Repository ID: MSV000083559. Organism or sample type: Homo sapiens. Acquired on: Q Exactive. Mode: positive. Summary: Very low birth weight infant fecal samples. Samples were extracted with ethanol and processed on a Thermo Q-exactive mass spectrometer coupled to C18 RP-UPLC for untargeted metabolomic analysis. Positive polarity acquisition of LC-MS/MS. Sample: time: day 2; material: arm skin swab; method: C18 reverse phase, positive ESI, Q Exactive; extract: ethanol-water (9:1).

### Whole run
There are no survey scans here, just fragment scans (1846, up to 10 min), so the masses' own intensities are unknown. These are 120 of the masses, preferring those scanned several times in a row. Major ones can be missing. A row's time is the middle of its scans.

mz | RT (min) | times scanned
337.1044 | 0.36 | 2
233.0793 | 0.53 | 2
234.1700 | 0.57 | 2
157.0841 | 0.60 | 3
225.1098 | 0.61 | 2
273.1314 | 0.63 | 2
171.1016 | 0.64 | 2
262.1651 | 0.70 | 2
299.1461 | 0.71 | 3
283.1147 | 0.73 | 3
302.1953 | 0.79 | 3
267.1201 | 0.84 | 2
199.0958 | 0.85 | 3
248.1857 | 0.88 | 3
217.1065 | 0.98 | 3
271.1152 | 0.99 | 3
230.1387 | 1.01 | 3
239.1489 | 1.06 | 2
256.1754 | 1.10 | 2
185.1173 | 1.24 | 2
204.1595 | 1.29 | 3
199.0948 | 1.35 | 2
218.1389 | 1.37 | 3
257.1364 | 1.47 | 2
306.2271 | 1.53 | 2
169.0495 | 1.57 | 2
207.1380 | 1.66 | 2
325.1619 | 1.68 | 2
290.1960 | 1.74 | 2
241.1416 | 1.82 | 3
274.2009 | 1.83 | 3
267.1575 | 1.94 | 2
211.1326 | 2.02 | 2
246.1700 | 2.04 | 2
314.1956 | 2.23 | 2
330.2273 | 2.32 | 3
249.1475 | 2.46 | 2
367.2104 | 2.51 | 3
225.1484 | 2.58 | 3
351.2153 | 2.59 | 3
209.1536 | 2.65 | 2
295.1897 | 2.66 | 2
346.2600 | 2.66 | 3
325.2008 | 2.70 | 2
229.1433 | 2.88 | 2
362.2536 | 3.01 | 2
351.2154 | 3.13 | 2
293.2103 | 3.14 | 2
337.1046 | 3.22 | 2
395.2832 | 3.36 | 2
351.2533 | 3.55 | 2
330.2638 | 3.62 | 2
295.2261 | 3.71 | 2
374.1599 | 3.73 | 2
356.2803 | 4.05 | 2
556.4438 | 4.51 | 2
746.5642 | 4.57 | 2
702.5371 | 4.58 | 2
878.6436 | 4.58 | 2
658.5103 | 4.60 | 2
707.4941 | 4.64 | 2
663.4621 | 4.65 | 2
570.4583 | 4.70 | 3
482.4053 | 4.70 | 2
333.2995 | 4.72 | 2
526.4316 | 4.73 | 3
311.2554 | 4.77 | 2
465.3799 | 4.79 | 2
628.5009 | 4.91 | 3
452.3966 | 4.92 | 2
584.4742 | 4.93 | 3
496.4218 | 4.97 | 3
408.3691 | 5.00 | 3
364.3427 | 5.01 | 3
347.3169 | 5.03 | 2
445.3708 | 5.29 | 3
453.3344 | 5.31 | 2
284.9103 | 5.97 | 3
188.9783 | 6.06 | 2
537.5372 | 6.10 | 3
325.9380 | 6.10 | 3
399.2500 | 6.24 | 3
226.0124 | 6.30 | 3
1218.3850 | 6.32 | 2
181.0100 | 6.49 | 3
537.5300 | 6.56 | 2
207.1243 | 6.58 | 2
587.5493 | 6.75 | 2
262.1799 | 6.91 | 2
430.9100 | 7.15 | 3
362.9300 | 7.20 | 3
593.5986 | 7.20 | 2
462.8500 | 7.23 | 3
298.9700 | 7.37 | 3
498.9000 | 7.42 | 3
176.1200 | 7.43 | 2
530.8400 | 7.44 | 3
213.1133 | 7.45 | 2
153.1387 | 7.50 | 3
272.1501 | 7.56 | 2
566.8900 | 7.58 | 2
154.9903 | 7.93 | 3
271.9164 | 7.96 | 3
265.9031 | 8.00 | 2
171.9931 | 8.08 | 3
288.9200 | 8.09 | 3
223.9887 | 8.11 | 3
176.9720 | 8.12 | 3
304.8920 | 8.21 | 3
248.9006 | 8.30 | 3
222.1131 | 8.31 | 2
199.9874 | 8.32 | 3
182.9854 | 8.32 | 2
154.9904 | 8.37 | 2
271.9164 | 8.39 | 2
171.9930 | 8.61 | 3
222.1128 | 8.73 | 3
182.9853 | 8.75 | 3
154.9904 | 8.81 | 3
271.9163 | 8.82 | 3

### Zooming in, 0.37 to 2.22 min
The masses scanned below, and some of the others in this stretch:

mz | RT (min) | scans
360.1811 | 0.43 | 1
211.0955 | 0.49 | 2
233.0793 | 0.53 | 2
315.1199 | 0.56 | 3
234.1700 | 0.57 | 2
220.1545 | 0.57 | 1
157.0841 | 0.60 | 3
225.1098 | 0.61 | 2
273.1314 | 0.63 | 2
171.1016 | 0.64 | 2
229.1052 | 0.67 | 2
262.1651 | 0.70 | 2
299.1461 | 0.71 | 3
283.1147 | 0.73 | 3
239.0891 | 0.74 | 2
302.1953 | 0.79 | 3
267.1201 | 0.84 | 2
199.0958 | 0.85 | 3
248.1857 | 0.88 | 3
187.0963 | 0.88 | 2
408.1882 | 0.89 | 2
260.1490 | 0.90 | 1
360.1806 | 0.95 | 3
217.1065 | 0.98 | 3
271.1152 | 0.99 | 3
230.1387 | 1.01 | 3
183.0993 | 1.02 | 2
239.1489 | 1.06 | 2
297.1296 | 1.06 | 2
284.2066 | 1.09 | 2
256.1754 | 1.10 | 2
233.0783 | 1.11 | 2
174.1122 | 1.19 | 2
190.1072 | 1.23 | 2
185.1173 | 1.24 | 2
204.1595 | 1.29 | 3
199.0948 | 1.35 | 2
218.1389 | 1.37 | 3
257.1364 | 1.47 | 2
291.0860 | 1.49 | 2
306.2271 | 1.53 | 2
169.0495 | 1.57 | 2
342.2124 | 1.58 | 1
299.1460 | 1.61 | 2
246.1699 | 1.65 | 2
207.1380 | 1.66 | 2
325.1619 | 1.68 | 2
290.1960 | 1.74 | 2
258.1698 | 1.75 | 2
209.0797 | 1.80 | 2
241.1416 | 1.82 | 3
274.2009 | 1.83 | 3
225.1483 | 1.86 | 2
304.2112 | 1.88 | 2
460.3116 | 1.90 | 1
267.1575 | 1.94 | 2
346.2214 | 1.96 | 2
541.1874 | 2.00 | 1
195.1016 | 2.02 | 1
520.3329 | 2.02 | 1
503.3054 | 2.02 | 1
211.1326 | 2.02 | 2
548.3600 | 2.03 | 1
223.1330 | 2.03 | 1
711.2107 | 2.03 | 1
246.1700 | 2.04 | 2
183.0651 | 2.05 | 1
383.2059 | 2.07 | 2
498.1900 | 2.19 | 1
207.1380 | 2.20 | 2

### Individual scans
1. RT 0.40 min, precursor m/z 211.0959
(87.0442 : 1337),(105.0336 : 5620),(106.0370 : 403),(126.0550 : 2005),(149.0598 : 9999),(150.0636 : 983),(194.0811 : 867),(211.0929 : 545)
Likely formula C11H14O4 ([M+H]+, ion C11H15O4+). This scan alone may not settle the call.
Peak assignments: 149.0598 C9H9O2+ (C2H6O2 lost); 105.0336 C7H5O+; 87.0442 C4H7O2+
Candidates for C11H14O4 [M+H]+, with the chance of each: 17% 2-(2-Hydroxyethoxy)ethyl benzoate, O=C(OCCOCCO)c1ccccc1; 83% other

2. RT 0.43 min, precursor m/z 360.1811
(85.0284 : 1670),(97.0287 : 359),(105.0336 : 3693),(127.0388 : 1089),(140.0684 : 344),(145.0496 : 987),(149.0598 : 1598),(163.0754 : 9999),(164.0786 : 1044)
[M+NH4]+ of C20H22O5; a weak lead is Di(propylene glycol) dibenzoate, CC(COCC(C)OC(=O)c1ccccc1)OC(=O)c1ccccc1 or something close to it. Likely class: Benzene and substituted derivatives.
Peak assignments: 163.0754 C10H11O2+; 149.0598 C9H9O2+; 145.0496 C6H9O4+; 127.0388 C6H7O3+; 105.0336 C7H5O+; 85.0284 C4H5O2+
Candidates for C20H22O5 [M+NH4]+, with the chance of each: 32% Di(propylene glycol) dibenzoate, CC(COCC(C)OC(=O)c1ccccc1)OC(=O)c1ccccc1; 17% 2-(2-benzoyloxypropoxy)propyl benzoate, CC(COC(=O)c1ccccc1)OCC(C)OC(=O)c1ccccc1; 9% 2-(1-benzoyloxypropan-2-yloxy)propyl benzoate, CC(COC(=O)c1ccccc1)OC(C)COC(=O)c1ccccc1; 5% 3-(3-benzoyloxypropoxy)propyl benzoate, O=C(OCCCOCCCOC(=O)c1ccccc1)c1ccccc1; 37% other

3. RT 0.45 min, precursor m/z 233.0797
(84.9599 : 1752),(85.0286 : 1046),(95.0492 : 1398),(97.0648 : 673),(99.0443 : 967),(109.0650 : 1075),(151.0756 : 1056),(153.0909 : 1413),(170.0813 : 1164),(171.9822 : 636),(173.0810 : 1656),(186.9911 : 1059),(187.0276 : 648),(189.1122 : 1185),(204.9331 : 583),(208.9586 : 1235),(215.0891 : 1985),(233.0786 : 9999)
By mass alone: 109.0650 C7H9O+, 99.0443 C5H7O2+, 85.0286 C4H5O2+. No formula scored well. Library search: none.

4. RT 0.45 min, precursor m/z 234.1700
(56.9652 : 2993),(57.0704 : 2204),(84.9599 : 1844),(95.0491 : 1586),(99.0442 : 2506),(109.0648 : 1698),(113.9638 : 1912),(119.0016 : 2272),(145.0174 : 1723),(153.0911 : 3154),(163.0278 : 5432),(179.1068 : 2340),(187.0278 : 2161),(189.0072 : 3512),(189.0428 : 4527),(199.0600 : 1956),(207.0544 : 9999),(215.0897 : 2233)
Likely formula C11H20O4 ([M+NH4]+, ion C11H24NO4+). Some main peaks are unassigned, so the spectrum may be mixed.

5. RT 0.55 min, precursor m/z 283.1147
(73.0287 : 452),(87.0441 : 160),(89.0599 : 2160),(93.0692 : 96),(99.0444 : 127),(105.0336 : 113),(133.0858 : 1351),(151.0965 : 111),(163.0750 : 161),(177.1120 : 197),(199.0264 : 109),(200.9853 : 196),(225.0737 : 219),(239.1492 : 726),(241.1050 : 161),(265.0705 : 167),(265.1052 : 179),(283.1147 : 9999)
Best ion formula, uncertain: C12H20NaO6+.
Peak assignments: 283.1147 precursor; 265.1052 C12H18NaO5+ (H2O lost); 241.1050 C10H18NaO5+ (C2H2O lost); 225.0737 C9H14NaO5+ (C3H6O lost); 177.1120 C8H17O4+; 163.0750 C10H11O2+; 151.0965 C6H15O4+; 133.0858 C6H13O3+; 105.0336 C7H5O+; 99.0444 C5H7O2+; 93.0692 C7H9+; 89.0599 C4H9O2+; 87.0441 C4H7O2+; 73.0287 C3H5O2+

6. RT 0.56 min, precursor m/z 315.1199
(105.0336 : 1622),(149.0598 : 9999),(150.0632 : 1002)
No formula scored well. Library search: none.

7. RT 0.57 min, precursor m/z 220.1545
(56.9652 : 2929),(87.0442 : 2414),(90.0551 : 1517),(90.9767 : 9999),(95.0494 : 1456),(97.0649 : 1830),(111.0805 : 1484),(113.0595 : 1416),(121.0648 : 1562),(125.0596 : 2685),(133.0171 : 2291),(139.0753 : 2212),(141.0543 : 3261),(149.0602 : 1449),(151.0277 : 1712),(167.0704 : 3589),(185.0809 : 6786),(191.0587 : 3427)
Best ion formula, uncertain: C10H22NO4+. Some main peaks are unassigned, so the spectrum may be mixed.

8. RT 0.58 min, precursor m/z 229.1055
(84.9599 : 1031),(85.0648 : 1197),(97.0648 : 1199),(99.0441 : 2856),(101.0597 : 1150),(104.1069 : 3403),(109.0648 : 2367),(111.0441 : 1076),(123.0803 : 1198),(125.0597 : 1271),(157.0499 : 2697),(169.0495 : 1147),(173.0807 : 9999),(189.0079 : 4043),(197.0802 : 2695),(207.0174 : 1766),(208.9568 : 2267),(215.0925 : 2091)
Best ion formula, uncertain: C11H17O5+. This scan alone may not settle the call.
Peak assignments: 215.0925 C10H15O5+ (CH2 lost); 197.0802 C10H13O4+ (CH4O lost); 173.0807 C8H13O4+ (C3H4O lost); 169.0495 C8H9O4+ (C3H8O lost); 157.0499 C7H9O4+ (C4H8O lost); 125.0597 C7H9O2+; 123.0803 C8H11O+; 111.0441 C6H7O2+; 109.0648 C7H9O+; 101.0597 C5H9O2+; 99.0441 C5H7O2+; 97.0648 C6H9O+; 85.0648 C5H9O+

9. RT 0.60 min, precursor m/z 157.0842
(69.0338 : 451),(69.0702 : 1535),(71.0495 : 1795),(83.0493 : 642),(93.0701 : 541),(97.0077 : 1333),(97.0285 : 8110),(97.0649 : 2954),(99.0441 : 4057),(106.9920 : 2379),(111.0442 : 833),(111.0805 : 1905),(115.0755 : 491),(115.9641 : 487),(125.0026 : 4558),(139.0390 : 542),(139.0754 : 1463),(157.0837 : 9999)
Best ion formula, uncertain: C6H14NaO3+. This scan alone may not settle the call.

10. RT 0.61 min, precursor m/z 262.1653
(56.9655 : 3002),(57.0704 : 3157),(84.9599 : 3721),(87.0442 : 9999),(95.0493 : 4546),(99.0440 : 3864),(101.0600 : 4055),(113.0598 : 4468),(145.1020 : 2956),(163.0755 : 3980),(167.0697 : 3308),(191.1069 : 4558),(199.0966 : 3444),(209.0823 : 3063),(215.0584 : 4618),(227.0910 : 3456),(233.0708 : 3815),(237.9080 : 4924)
Likely formula C12H23NO5 ([M+H]+, ion C12H24NO5+). This scan alone may not settle the call.
Peak assignments: 199.0966 C10H15O4+; 191.1069 C12H15O2+; 167.0697 C9H11O3+; 163.0755 C10H11O2+; 145.1020 C11H13+; 113.0598 C6H9O2+; 101.0600 C5H9O2+; 99.0440 C5H7O2+; 95.0493 C6H7O+; 87.0442 C4H7O2+; 57.0704 C4H9+

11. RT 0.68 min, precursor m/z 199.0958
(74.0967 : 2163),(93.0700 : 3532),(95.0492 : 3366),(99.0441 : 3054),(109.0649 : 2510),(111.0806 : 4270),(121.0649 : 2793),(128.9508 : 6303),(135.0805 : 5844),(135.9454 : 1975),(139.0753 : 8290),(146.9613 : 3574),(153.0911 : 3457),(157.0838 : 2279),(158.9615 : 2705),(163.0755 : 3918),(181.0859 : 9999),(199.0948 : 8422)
Neutral losses: H2O to 181.0859, 2 H2O to 163.0755, C2H4O2 to 139.0753, CH2O2 + H2O to 135.0805. By mass alone: 93.0700 C7H9+. No formula scored well. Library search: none.

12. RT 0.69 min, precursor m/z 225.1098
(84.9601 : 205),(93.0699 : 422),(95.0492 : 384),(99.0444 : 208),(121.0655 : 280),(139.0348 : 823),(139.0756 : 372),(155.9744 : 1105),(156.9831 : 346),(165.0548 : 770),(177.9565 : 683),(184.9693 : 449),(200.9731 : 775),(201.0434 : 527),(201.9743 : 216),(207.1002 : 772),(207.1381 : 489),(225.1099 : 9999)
Likely formula C10H18O4 ([M+Na]+, ion C10H18NaO4+).

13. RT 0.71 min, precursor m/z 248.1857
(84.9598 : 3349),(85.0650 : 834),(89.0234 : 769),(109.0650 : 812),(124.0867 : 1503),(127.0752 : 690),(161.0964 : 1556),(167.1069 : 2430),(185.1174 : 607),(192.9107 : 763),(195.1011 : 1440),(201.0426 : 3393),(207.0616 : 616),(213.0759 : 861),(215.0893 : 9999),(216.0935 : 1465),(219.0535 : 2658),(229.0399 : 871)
Likely formula C12H22O4 ([M+NH4]+, ion C12H26NO4+). Some main peaks are unassigned, so the spectrum may be mixed.

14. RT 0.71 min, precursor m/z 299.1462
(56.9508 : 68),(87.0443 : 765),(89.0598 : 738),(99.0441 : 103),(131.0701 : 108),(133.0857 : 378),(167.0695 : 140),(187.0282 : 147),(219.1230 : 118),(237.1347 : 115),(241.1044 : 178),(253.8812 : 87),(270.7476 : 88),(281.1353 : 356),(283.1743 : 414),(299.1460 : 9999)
Best ion formula, uncertain: C13H24NaO6+. This scan alone may not settle the call.
Peak assignments: 299.1460 precursor; 281.1353 C13H22NaO5+ (H2O lost); 241.1044 C10H18NaO5+ (C3H6O lost); 237.1347 C10H21O6+ (C3H3Na lost); 219.1230 C10H19O5+ (C3H5NaO lost); 133.0857 C6H13O3+; 131.0701 C6H11O3+; 99.0441 C5H7O2+; 89.0598 C4H9O2+; 87.0443 C4H7O2+

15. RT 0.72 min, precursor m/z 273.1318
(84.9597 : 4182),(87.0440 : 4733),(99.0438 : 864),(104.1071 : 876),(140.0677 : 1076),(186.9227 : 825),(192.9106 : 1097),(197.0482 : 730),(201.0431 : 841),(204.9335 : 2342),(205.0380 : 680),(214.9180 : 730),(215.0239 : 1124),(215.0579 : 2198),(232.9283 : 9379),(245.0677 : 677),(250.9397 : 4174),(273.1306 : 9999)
Best ion formula, uncertain: C11H22NaO6+. Some main peaks are unassigned, so the spectrum may be mixed.

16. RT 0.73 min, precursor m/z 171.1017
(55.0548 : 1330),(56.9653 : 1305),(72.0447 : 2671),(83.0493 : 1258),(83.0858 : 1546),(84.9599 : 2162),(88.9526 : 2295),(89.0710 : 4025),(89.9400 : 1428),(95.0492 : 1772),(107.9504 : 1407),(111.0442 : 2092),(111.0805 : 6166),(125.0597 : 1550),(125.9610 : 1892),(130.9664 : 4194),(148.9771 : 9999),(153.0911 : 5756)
Likely formula C9H14O3 ([M+H]+, ion C9H15O3+). Some main peaks are unassigned, so the spectrum may be mixed.

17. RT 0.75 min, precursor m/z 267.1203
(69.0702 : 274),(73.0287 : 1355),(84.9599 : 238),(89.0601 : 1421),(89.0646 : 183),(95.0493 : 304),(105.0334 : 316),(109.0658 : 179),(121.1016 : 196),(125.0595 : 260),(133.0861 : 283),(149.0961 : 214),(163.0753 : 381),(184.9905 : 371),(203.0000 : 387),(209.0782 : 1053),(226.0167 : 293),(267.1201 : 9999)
Likely formula C12H20O5 ([M+Na]+, ion C12H20NaO5+).
Peak assignments: 267.1201 precursor; 209.0782 C9H14NaO4+ (C3H6O lost); 163.0753 C10H11O2+; 149.0961 C10H13O+; 133.0861 C6H13O3+; 125.0595 C7H9O2+; 121.1016 C9H13+; 109.0658 C7H9O+; 105.0334 C7H5O+; 95.0493 C6H7O+; 89.0601 C4H9O2+; 73.0287 C3H5O2+; 69.0702 C5H9+

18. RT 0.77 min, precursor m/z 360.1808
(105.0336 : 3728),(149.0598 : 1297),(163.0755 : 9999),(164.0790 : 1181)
[M+NH4]+ of C20H22O5; best candidate, uncertain: Di(propylene glycol) dibenzoate, CC(COCC(C)OC(=O)c1ccccc1)OC(=O)c1ccccc1. Likely class: Benzene and substituted derivatives.
Peak assignments: 163.0755 C10H11O2+; 149.0598 C9H9O2+; 105.0336 C7H5O+
Candidates for C20H22O5 [M+NH4]+, with the chance of each: 62% Di(propylene glycol) dibenzoate, CC(COCC(C)OC(=O)c1ccccc1)OC(=O)c1ccccc1; 14% 2-(2-benzoyloxypropoxy)propyl benzoate, CC(COC(=O)c1ccccc1)OCC(C)OC(=O)c1ccccc1; 6% 2-(1-benzoyloxypropan-2-yloxy)propyl benzoate, CC(COC(=O)c1ccccc1)OC(C)COC(=O)c1ccccc1; 4% 3-(3-benzoyloxypropoxy)propyl benzoate, O=C(OCCCOCCCOC(=O)c1ccccc1)c1ccccc1; 14% other

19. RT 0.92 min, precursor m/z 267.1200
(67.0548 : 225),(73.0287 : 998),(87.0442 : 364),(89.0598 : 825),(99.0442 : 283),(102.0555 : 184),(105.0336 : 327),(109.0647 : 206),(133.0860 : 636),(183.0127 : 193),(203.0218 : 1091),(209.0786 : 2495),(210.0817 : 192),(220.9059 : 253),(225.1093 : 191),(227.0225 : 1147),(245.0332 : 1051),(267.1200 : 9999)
Likely formula C12H20O5 ([M+Na]+, ion C12H20NaO5+).
Peak assignments: 267.1200 precursor; 225.1093 C10H18NaO4+ (C2H2O lost); 209.0786 C9H14NaO4+ (C3H6O lost); 133.0860 C6H13O3+; 109.0647 C7H9O+; 105.0336 C7H5O+; 99.0442 C5H7O2+; 89.0598 C4H9O2+; 87.0442 C4H7O2+; 73.0287 C3H5O2+; 67.0548 C5H7+

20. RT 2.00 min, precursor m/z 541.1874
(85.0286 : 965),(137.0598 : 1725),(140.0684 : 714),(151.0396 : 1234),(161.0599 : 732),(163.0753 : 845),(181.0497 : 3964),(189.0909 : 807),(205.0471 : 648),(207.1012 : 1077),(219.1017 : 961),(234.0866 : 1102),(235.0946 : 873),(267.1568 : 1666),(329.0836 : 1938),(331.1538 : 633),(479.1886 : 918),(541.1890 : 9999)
Likely formula C23H34O13 ([M+Na]+, ion C23H34NaO13+).
Peak assignments: 541.1890 precursor; 479.1886 C22H32NaO10+ (CH2O3 lost); 329.0836 C12H18NaO9+; 267.1568 C13H24NaO4+; 235.0946 C11H16NaO4+; 234.0866 C11H15NaO4+•; 219.1017 C13H15O3+; 207.1012 C12H15O3+; 205.0471 C9H10NaO4+; 189.0909 C12H13O2+; 181.0497 C9H9O4+; 163.0753 C10H11O2+; 161.0599 C10H9O2+; 151.0396 C8H7O3+; 137.0598 C8H9O2+; 85.0286 C4H5O2+

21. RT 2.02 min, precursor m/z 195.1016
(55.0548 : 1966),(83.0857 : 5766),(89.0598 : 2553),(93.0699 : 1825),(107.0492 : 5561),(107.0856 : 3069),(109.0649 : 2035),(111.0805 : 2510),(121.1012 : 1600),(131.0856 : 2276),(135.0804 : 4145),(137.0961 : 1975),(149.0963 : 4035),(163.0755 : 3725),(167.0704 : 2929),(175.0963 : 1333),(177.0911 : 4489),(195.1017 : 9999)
Composition C11H15O3+; not identified further.
Peak assignments: 195.1017 precursor; 177.0911 C11H13O2+ (H2O lost); 167.0704 C9H11O3+ (C2H4 lost); 163.0755 C10H11O2+ (CH4O lost); 149.0963 C10H13O+ (CH2O2 lost); 137.0961 C9H13O+ (C2H2O2 lost); 135.0804 C9H11O+ (C2H4O2 lost); 131.0856 C10H11+ (CH2O2 + H2O lost); 121.1012 C9H13+ (C2H2O3 lost); 111.0805 C7H11O+ (C4H4O2 lost); 109.0649 C7H9O+ (C4H6O2 lost); 107.0856 C8H11+ (C3H4O3 lost); 107.0492 C7H7O+ (C4H8O2 lost); 93.0699 C7H9+; 83.0857 C6H11+; 55.0548 C4H7+

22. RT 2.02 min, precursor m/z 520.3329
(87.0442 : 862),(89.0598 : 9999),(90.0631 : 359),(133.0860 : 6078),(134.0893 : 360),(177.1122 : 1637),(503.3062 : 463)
C22H46O12, seen as [M+NH4]+. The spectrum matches undecaethylene glycol, C(COCCOCCOCCOCCOCCOCCOCCO)OCCOCCOCCO (MSI level 2). (Organic oxygen compounds > Organooxygen compounds).
Peak assignments: 503.3062 C22H47O12+ (NH3 lost); 177.1122 C8H17O4+ from *CCOCCOCCOCCO; 133.0860 C6H13O3+ from *CCOCCOCCO; 89.0598 C4H9O2+ from *CCOCCO; 87.0442 C4H7O2+

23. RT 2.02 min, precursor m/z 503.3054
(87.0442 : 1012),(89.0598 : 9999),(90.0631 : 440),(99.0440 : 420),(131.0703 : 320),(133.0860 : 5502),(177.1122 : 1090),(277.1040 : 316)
Appears at about the same time as scan 22, and the two masses fit one molecule, C22H46O12, as [M+NH4]+ there and [M+H]+ here. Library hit: undecaethylene glycol; C22H46O12; [M+H]+; OCCOCCOCCOCCOCCOCCOCCOCCOCCOCCOCCO. (Organooxygen compounds).
Peak assignments: 177.1122 C8H17O4+ from *CCOCCOCCOCCO; 133.0860 C6H13O3+ from *CCOCCOCCO; 131.0703 C6H11O3+; 89.0598 C4H9O2+ from *CCOCCO; 87.0442 C4H7O2+

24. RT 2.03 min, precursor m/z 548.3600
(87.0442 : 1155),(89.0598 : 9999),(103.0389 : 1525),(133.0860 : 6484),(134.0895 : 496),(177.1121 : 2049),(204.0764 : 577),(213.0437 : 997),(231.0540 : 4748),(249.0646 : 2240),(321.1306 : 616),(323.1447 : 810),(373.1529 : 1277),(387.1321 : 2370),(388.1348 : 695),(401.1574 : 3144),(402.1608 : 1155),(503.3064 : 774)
Likely formula C24H50O12 ([M+NH4]+, ion C24H54NO12+). Likely class: Organooxygen compounds.
Peak assignments: 503.3064 C22H47O12+ (C2H7N lost); 177.1121 C8H17O4+; 133.0860 C6H13O3+; 103.0389 C4H7O3+; 89.0598 C4H9O2+; 87.0442 C4H7O2+

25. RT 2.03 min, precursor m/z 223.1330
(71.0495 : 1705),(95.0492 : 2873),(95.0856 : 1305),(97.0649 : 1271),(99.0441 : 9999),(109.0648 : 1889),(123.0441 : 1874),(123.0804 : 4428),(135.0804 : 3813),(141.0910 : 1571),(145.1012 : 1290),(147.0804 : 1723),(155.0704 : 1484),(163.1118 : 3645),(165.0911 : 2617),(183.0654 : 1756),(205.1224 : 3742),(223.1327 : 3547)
Composition C13H19O3+; not identified further.
Peak assignments: 223.1327 precursor; 205.1224 C13H17O2+ (H2O lost); 165.0911 C10H13O2+ (C3H6O lost); 163.1118 C11H15O+ (C2H4O2 lost); 155.0704 C8H11O3+ (C5H8 lost); 147.0804 C10H11O+ (C3H8O2 lost); 145.1012 C11H13+ (C2H6O3 lost); 141.0910 C8H13O2+ (C5H6O lost); 135.0804 C9H11O+ (C4H8O2 lost); 123.0804 C8H11O+; 123.0441 C7H7O2+; 109.0648 C7H9O+; 99.0441 C5H7O2+; 97.0649 C6H9O+; 95.0856 C7H11+; 95.0492 C6H7O+; 71.0495 C4H7O+

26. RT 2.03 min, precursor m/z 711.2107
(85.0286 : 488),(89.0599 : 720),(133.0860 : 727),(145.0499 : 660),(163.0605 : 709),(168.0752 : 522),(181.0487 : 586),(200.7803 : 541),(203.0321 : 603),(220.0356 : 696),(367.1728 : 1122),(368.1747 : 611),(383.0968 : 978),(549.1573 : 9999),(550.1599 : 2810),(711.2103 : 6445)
Likely formula C30H40O18 ([M+Na]+, ion C30H40NaO18+). Likely class: Tannins.
Peak assignments: 711.2103 precursor; 549.1573 C24H30NaO13+; 367.1728 C17H28NaO7+; 203.0321 C9H8NaO4+; 181.0487 C9H9O4+; 163.0605 C6H11O5+; 145.0499 C6H9O4+; 133.0860 C6H13O3+; 89.0599 C4H9O2+; 85.0286 C4H5O2+
Candidates for C30H40O18 [M+Na]+, with the chance of each: 9% COc1cc(C(=O)OCC2OC(Oc3c(OC)cc(CO)cc3OC)C(O)C(O)C2O)cc(OC)c1OC1OC(CO)C(O)C(O)C1O (in silico); 7% COc1cc(OC2OC(COC(=O)c3cc(OC)c(OC4OC(CO)C(O)C(O)C4O)c(OC)c3)C(O)C(O)C2O)cc(OC)c1OC (in silico); 84% other

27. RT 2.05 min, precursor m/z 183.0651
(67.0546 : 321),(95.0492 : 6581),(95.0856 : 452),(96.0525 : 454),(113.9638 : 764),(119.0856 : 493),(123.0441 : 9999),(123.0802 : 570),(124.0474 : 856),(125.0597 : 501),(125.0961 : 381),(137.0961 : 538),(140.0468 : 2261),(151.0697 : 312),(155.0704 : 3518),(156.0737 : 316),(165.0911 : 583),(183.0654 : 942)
Composition C9H11O4+; not identified further.
Peak assignments: 183.0654 precursor; 155.0704 C8H11O3+ (CO lost); 140.0468 C7H8O3+•; 125.0597 C7H9O2+ (C2H2O2 lost); 123.0441 C7H7O2+ (C2H4O2 lost); 95.0856 C7H11+ (C2O4 lost); 95.0492 C6H7O+ (C3H4O3 lost)

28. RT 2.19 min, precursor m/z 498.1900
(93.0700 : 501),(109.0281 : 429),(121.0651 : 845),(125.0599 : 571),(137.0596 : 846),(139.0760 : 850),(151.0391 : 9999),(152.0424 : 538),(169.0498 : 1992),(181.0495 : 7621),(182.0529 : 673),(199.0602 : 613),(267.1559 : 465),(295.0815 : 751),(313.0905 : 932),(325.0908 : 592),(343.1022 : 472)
By mass alone: 121.0651 C8H9O+, 93.0700 C7H9+. No formula scored well. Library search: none.

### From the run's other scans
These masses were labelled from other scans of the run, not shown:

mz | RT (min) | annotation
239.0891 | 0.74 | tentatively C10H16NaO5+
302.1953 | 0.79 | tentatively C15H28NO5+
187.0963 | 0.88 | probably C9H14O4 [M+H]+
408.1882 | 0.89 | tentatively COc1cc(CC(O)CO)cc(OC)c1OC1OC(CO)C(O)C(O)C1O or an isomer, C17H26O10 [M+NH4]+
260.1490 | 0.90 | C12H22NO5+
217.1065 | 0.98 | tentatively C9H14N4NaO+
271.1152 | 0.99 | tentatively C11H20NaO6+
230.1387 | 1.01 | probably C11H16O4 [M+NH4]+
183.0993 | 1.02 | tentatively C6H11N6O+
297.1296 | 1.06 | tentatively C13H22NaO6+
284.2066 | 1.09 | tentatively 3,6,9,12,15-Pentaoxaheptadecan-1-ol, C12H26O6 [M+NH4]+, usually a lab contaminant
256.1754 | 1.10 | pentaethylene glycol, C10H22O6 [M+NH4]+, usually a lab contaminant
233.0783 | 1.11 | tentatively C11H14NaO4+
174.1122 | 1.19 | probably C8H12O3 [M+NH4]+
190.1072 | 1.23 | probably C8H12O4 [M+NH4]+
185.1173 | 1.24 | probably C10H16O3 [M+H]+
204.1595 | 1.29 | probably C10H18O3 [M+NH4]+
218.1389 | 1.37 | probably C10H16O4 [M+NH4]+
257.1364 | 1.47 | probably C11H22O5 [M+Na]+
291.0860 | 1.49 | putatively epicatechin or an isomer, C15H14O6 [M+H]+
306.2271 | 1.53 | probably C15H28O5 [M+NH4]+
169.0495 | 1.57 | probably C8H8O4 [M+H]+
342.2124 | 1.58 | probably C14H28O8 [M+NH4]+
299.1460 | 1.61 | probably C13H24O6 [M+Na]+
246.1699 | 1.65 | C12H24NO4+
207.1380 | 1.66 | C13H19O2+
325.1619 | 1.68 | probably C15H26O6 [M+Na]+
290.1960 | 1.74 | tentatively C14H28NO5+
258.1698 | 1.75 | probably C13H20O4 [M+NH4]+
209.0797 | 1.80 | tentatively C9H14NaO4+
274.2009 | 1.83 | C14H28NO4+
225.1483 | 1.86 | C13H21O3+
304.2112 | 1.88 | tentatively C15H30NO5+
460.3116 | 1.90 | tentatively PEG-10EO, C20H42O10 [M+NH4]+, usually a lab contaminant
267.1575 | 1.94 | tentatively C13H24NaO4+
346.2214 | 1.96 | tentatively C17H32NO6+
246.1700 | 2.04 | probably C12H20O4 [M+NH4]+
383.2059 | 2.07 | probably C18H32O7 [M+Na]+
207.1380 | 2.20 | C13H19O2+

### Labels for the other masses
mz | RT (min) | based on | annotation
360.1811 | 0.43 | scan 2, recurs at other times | tentatively Di(propylene glycol) dibenzoate or an isomer, C20H22O5 [M+NH4]+, usually a lab contaminant (perhaps background, or a peak's tail)
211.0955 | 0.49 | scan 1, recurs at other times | probably C11H14O4 [M+H]+ (perhaps background, or a peak's tail)
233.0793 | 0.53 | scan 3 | unassigned
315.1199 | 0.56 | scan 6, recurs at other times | unassigned (perhaps background, or a peak's tail)
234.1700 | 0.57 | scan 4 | probably C11H20O4 [M+NH4]+ (the spectrum may be mixed)
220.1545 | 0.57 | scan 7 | tentatively C10H22NO4+ (the spectrum may be mixed)
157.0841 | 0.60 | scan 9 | tentatively C6H14NaO3+
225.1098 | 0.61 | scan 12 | probably C10H18O4 [M+Na]+
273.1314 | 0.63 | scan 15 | tentatively C11H22NaO6+ (the spectrum may be mixed)
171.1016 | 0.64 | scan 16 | probably C9H14O3 [M+H]+ (the spectrum may be mixed)
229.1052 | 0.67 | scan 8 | tentatively C11H17O5+
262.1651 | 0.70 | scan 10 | probably C12H23NO5 [M+H]+
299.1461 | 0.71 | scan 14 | tentatively C13H24NaO6+
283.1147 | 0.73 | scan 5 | tentatively C12H20NaO6+
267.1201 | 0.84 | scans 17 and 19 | probably C12H20O5 [M+Na]+
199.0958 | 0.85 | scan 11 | unassigned
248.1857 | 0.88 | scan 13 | probably C12H22O4 [M+NH4]+ (the spectrum may be mixed)
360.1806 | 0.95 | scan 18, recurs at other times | tentatively Di(propylene glycol) dibenzoate, C20H22O5 [M+NH4]+, usually a lab contaminant (perhaps background, or a peak's tail)
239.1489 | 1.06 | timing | probably [M+H]+ of the molecule that gives 256.1754 (pentaethylene glycol), usually a lab contaminant
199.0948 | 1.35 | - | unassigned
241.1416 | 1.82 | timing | probably [M+H]+ of the molecule that gives 258.1698 (C13H20O4)
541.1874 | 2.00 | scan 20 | probably C23H34O13 [M+Na]+
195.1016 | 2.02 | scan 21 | C11H15O3+
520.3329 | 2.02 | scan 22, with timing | probably [M+NH4]+ of the molecule that gives 503.3054 (putatively undecaethylene glycol), usually a lab contaminant
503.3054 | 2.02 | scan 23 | putatively undecaethylene glycol, C22H46O12 [M+H]+, usually a lab contaminant
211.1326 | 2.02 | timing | probably [M+H-H2O]+ of the molecule that gives 246.1700 (C12H20O4)
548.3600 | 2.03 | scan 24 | probably C24H50O12 [M+NH4]+
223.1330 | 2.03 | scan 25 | C13H19O3+
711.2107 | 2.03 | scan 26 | probably C30H40O18 [M+Na]+
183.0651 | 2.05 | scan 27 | C9H11O4+
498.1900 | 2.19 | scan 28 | unassigned

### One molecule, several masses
- At 1.10 min, 2 masses probably come from one molecule, pentaethylene glycol (C10H22O6), usually a lab contaminant: 256.1754 [M+NH4]+ and 239.1489 [M+H]+.
- At 1.75 min, 2 masses probably come from one molecule, C13H20O4: 258.1698 [M+NH4]+ and 241.1416 [M+H]+.
- At 2.02 min, 2 masses probably come from one molecule, putatively undecaethylene glycol (C22H46O12), usually a lab contaminant: 503.3054 [M+H]+ and 520.3329 [M+NH4]+.
- At 2.04 min, 2 masses probably come from one molecule, C12H20O4: 246.1700 [M+NH4]+ and 211.1326 [M+H-H2O]+.